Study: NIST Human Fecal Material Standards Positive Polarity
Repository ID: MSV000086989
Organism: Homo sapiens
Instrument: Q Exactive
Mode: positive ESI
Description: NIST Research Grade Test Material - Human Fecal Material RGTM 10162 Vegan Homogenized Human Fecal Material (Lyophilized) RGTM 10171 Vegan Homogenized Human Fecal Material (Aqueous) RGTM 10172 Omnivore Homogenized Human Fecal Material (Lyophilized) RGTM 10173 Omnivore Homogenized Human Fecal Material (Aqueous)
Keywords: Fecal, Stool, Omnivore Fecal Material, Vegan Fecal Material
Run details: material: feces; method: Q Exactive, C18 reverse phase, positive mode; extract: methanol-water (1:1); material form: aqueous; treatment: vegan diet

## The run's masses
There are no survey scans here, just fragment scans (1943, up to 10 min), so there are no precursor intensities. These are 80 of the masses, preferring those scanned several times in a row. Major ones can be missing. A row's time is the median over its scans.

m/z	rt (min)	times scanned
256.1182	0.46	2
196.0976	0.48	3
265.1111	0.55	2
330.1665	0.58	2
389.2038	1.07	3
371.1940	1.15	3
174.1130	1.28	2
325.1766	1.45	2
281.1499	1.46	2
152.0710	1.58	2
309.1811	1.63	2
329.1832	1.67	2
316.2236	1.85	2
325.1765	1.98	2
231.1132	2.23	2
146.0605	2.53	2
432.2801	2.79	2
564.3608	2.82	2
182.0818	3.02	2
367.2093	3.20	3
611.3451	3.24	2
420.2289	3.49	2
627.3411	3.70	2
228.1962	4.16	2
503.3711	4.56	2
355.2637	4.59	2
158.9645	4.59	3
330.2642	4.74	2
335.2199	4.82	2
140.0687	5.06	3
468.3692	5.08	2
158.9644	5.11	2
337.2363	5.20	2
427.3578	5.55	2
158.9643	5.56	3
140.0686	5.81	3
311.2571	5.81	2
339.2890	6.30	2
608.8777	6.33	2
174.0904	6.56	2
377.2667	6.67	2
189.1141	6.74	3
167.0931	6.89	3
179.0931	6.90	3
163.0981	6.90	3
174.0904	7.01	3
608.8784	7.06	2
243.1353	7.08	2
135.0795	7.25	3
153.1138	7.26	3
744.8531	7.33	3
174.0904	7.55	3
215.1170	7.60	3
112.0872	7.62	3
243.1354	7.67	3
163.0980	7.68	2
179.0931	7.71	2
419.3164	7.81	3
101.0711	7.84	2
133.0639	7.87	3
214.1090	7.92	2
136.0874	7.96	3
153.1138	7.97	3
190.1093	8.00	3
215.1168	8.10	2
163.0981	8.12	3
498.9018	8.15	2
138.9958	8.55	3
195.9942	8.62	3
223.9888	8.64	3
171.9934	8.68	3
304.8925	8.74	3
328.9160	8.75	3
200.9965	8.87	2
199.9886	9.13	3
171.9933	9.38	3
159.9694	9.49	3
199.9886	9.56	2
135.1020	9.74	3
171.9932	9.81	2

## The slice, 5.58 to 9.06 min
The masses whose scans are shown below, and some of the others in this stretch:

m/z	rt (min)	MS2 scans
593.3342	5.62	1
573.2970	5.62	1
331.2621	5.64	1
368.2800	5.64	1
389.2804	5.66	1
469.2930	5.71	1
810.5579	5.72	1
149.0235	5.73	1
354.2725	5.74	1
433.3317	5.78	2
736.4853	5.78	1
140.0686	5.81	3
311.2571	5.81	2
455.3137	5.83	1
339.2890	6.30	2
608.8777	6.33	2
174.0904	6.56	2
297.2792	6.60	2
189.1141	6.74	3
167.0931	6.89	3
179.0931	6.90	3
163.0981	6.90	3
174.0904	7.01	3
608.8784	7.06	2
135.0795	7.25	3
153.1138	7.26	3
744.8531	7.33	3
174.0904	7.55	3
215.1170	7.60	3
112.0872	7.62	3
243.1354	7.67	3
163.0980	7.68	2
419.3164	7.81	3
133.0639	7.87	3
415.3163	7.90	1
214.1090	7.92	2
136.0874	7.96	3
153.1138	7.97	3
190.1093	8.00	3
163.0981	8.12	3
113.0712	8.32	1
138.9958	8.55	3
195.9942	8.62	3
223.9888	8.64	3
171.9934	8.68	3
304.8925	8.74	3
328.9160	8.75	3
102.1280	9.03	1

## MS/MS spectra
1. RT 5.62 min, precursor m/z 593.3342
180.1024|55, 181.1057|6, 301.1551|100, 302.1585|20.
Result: The ion is C33H45N4O6+.
Annotated peaks:
  180.1024: C10H14NO2+
  301.1551: C17H21N2O3+

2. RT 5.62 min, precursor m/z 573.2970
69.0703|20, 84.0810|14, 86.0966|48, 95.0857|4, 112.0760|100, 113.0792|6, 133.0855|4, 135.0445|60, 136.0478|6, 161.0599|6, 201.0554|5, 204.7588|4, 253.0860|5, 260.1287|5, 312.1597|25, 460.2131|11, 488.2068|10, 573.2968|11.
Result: Ion C34H41N2O6+, likely [M+H]+ of C34H40N2O6; structure open.
Annotated peaks:
  69.0703: C5H9+
  84.0810: C5H10N+
  86.0966: C5H12N+
  95.0857: C7H11+
  112.0760: C6H10NO+
  135.0445: C8H7O2+
  161.0599: C10H9O2+
  201.0554: C12H9O3+
  253.0860: C16H13O3+
  260.1287: C15H18NO3+
  312.1597: C19H22NO3+
  460.2131: C28H30NO5+ (loss of C6H11NO)
  488.2068: C29H30NO6+ (loss of C5H11N)
  573.2968: C34H41N2O6+ (precursor)

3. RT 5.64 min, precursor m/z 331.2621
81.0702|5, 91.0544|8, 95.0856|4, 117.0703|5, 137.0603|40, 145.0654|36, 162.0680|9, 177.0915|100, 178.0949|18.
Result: The ion is C22H35O2+.
Annotated peaks:
  81.0702: C6H9+
  91.0544: C7H7+
  95.0856: C7H11+
  117.0703: C9H9+
  137.0603: C8H9O2+ (loss of C14H26)
  145.0654: C10H9O+ (loss of C12H26O)
  177.0915: C11H13O2+ (loss of C11H22)
Possible structures for C22H36O3 [M+H-H2O]+ (probability):
  11-paradol, CCCCCCCCCCCCC(=O)CCc1ccc(O)c(OC)c1: 36%
  not listed: 64%

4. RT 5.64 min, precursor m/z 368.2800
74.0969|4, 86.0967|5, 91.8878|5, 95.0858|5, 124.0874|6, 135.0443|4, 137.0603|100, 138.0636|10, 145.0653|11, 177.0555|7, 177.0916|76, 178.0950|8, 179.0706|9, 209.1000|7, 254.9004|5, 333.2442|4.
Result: Likely 10-Gingerol, CCCCCCCCCC(O)CC(=O)CCc1ccc(O)c(OC)c1 or a close isomer (C21H34O4, [M+NH4]+).
Annotated peaks:
  95.0858: C7H11+
  135.0443: C8H7O2+
  137.0603: C8H9O2+
  145.0653: C10H9O+
  177.0555: C10H9O3+
  177.0916: C11H13O2+
  179.0706: C10H11O3+
  333.2442: C21H33O3+ (loss of H2O + NH3)

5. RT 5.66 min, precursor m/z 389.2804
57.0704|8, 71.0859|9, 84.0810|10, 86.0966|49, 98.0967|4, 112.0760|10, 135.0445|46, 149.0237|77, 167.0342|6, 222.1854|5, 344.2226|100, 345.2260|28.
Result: Ion C23H37N2O3+, likely [M+NH4]+ of C23H33NO3; structure open. Class: Benzodioxoles.
Annotated peaks:
  57.0704: C4H9+
  71.0859: C5H11+
  84.0810: C5H10N+
  86.0966: C5H12N+
  98.0967: C6H12N+
  112.0760: C6H10NO+
  135.0445: C8H7O2+
  149.0237: C8H5O3+
  222.1854: C14H24NO+ (loss of C9H13NO2)
  344.2226: C21H30NO3+ (loss of C2H7N)
Possible structures for C23H33NO3 [M+NH4]+ (probability):
  11-(1,3-benzodioxol-5-yl)-1-piperidin-1-ylundec-10-en-1-one, O=C(CCCCCCCCC=Cc1ccc2c(c1)OCO2)N1CCCCC1 (in silico): 21%
  not listed: 79%

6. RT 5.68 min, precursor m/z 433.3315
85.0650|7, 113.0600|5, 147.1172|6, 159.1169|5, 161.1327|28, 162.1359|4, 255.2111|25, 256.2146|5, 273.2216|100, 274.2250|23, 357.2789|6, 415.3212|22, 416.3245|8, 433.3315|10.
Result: Level 3: related to the [M+H]+ ion of Tigogenin, CC1CCC2(OC1)OC1CC3C4CCC5CC(O)CCC5(C)C4CCC3(C)C1C2C, with +O (+15.9949 Da). So [M+H]+ of C27H44O4. The scaffold is a hypothesis.
Annotated peaks:
  85.0650: C5H9O+
  147.1172: C11H15+
  159.1169: C12H15+
  161.1327: C12H17+
  255.2111: C19H27+ (loss of C8H18O4)
  273.2216: C19H29O+ (loss of C8H16O3)
  433.3315: C27H45O4+ (precursor)

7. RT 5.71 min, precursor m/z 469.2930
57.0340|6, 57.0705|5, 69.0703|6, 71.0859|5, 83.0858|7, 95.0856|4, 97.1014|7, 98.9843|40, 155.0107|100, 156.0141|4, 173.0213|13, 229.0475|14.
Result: [M+H]+ of LPG O-16:1, C22H45O8P.
Annotated peaks:
  57.0340: C3H5O+
  57.0705: C4H9+
  69.0703: C5H9+
  71.0859: C5H11+
  83.0858: C6H11+
  95.0856: C7H11+
  97.1014: C7H13+
  98.9843: H4O4P+
  155.0107: C3H8O5P+
  173.0213: C3H10O6P+
  229.0475: C6H14O7P+

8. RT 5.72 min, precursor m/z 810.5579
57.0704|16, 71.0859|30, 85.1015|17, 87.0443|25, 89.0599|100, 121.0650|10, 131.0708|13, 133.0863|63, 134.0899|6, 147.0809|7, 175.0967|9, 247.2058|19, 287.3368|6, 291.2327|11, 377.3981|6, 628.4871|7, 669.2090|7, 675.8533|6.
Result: Ion C41H80NO14+, likely [M+NH4]+ of C41H76O14; structure open. Class: Phenol ethers.
Annotated peaks:
  57.0704: C4H9+
  71.0859: C5H11+
  85.1015: C6H13+
  87.0443: C4H7O2+
  89.0599: C4H9O2+
  121.0650: C8H9O+
  131.0708: C6H11O3+
  133.0863: C6H13O3+
  147.0809: C10H11O+
  175.0967: C8H15O4+
  247.2058: C17H27O+
  291.2327: C19H31O2+
Possible structures for C41H76O14 [M+NH4]+ (probability):
  CCCCCCCCCc1ccc(OCCOCCOCCOCCOCCOCCOCCOCCOCCOCCOCCOCCOCCO)cc1: 44%
  CCCCCC(C)(CC)c1ccc(OCCOCCOCCOCCOCCOCCOCCOCCOCCOCCOCCOCCOCCO)cc1: 4%
  CCCCCCC(C)(C)c1ccc(OCCOCCOCCOCCOCCOCCOCCOCCOCCOCCOCCOCCOCCO)cc1: 4%
  CCC(C)CCC(CC)c1ccc(OCCOCCOCCOCCOCCOCCOCCOCCOCCOCCOCCOCCOCCO)cc1: 3%
  not listed: 45%

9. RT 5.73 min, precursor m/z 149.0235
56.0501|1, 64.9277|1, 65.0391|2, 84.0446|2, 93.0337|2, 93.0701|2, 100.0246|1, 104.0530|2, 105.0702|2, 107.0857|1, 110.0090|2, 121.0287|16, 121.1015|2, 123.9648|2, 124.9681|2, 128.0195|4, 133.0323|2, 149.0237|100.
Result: The ion is C8H5O3+. May be an in-source fragment.
Annotated peaks:
  65.0391: C5H5+ (loss of C3O3)
  93.0337: C6H5O+ (loss of C2O2)
  121.0287: C7H5O2+ (loss of CO)
  149.0237: C8H5O3+ (precursor)

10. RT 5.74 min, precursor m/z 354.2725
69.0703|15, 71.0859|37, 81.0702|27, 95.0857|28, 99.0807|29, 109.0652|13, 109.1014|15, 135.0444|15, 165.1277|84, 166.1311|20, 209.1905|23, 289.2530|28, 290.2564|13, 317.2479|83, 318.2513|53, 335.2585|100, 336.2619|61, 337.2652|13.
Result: Ion C21H37O4+, likely [M+H]+ of C21H36O4; structure open. The selected precursor is its M+1 isotope peak.

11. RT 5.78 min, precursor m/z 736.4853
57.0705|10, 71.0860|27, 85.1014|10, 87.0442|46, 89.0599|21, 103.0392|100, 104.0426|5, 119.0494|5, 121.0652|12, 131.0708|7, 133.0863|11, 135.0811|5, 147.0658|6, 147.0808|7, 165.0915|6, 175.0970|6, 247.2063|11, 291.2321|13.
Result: Ion C37H70NO13+, likely [M+NH4]+ of C37H66O13; structure open.
Annotated peaks:
  57.0705: C4H9+
  71.0860: C5H11+
  85.1014: C6H13+
  87.0442: C4H7O2+
  89.0599: C4H9O2+
  103.0392: C4H7O3+
  119.0494: C8H7O+
  121.0652: C8H9O+
  131.0708: C6H11O3+
  133.0863: C6H13O3+
  135.0811: C9H11O+
  147.0658: C6H11O4+
  147.0808: C10H11O+
  165.0915: C10H13O2+
  175.0970: C8H15O4+
  247.2063: C17H27O+
  291.2321: C19H31O2+
Possible structures for C37H66O13 [M+NH4]+ (probability):
  CCCCCCCCCc1ccc(OCCOCCOCCOCCOCCOCCOCCOCCOCCOCCOCC(=O)O)cc1: 45%
  CCC(C)CCC(CC)c1ccc(OCCOCCOCCOCCOCCOCCOCCOCCOCCOCCOCC(=O)O)cc1: 7%
  not listed: 48%

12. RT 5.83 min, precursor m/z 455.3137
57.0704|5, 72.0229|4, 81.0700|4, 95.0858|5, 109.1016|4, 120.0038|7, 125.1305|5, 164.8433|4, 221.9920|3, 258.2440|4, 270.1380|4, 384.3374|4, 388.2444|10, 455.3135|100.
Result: Elutes with scan 6, and the two masses fit one molecule, C27H44O4, as [M+H]+ there and [M+Na]+ here. The ion is then C27H44NaO4+.

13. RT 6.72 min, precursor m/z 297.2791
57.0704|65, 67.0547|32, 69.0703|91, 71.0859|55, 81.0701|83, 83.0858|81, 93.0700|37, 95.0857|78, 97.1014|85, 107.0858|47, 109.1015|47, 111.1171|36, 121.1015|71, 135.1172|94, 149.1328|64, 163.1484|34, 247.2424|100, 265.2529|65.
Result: Tentatively the lipid FA 18:1 methyl ester (C19H36O2, [M+H]+).
Annotated peaks:
  57.0704: C4H9+
  67.0547: C5H7+
  69.0703: C5H9+
  71.0859: C5H11+
  81.0701: C6H9+
  83.0858: C6H11+
  93.0700: C7H9+
  95.0857: C7H11+
  97.1014: C7H13+
  107.0858: C8H11+
  109.1015: C8H13+ (loss of C11H24O2)
  111.1171: C8H15+ (loss of C11H22O2)
  121.1015: C9H13+
  135.1172: C10H15+
  149.1328: C11H17+
  163.1484: C12H19+
  247.2424: C18H31+
  265.2529: C18H33O+ (loss of CH4O)

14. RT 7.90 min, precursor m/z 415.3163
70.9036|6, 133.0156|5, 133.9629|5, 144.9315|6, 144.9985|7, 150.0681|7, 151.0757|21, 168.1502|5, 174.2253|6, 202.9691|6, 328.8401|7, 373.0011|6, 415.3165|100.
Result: By mass alone: 168.1502 C9H18N3+, 151.0757 C9H11O2+.

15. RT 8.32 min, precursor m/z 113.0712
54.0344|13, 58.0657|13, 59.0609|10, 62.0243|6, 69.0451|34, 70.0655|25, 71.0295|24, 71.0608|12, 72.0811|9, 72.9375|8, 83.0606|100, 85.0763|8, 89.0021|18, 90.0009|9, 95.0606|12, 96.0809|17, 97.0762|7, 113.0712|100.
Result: Ion C5H9N2O+, likely [M+H]+ of C5H8N2O; structure open.
Annotated peaks:
  54.0344: C3H4N+ (loss of C2H5NO)
  58.0657: C3H8N+ (loss of C2HNO)
  59.0609: C2H7N2+ (loss of C3H2O)
  69.0451: C3H5N2+ (loss of C2H4O)
  70.0655: C4H8N+ (loss of HNCO)
  71.0608: C3H7N2+ (loss of C2H2O)
  83.0606: C4H7N2+ (loss of CH2O)
  85.0763: C4H9N2+ (loss of CO)
  95.0606: C5H7N2+ (loss of H2O)
  113.0712: C5H9N2O+ (precursor)

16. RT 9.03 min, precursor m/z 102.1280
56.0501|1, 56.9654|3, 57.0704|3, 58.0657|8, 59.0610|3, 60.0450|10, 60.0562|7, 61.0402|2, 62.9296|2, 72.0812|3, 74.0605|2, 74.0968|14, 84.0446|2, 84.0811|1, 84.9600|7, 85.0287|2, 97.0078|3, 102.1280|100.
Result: Ion C6H16N+, likely [M+H]+ of C6H15N; structure open.

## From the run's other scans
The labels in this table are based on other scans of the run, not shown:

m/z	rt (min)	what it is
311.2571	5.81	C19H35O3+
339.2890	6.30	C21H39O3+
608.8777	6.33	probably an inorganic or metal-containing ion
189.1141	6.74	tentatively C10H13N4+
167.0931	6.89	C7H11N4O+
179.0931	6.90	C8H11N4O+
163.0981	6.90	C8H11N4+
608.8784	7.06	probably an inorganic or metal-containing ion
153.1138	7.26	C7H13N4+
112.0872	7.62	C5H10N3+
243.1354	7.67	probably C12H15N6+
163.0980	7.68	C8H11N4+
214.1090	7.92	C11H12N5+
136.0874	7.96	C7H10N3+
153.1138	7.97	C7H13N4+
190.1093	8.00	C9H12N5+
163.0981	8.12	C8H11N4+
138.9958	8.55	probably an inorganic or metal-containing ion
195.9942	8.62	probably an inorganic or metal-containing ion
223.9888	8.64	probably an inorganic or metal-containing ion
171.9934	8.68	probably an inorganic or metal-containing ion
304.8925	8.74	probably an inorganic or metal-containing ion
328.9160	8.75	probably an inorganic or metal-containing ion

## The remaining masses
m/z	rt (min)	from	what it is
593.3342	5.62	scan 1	C33H45N4O6+
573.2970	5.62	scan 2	probably C34H40N2O6 [M+H]+
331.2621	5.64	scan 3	C22H35O2+
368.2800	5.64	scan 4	likely 10-Gingerol or an isomer, C21H34O4 [M+NH4]+
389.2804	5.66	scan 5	probably C23H33NO3 [M+NH4]+
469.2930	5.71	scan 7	LPG O-16:1, C22H45O8P [M+H]+
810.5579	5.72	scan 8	probably C41H76O14 [M+NH4]+
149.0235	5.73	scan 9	C8H5O3+
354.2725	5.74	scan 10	perhaps an isotope peak of C21H37O4+
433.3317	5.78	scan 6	probably C27H44O4 [M+H]+
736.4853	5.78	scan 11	probably C37H66O13 [M+NH4]+, in a PEG-type series, so probably a contaminant
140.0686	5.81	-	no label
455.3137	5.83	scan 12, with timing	probably [M+Na]+ of the molecule that gives 433.3317 (C27H44O4)
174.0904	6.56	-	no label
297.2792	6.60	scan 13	tentatively FA 18:1 methyl ester, C19H36O2 [M+H]+
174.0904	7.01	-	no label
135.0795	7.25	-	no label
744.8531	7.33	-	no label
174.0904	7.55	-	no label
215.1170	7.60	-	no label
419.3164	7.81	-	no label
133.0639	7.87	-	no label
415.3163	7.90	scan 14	no label
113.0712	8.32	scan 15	probably C5H8N2O [M+H]+
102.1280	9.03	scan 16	probably C6H15N [M+H]+

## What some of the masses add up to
- At 5.78 min, 2 masses probably come from one molecule, C27H44O4: 433.3317 [M+H]+ and 455.3137 [M+Na]+.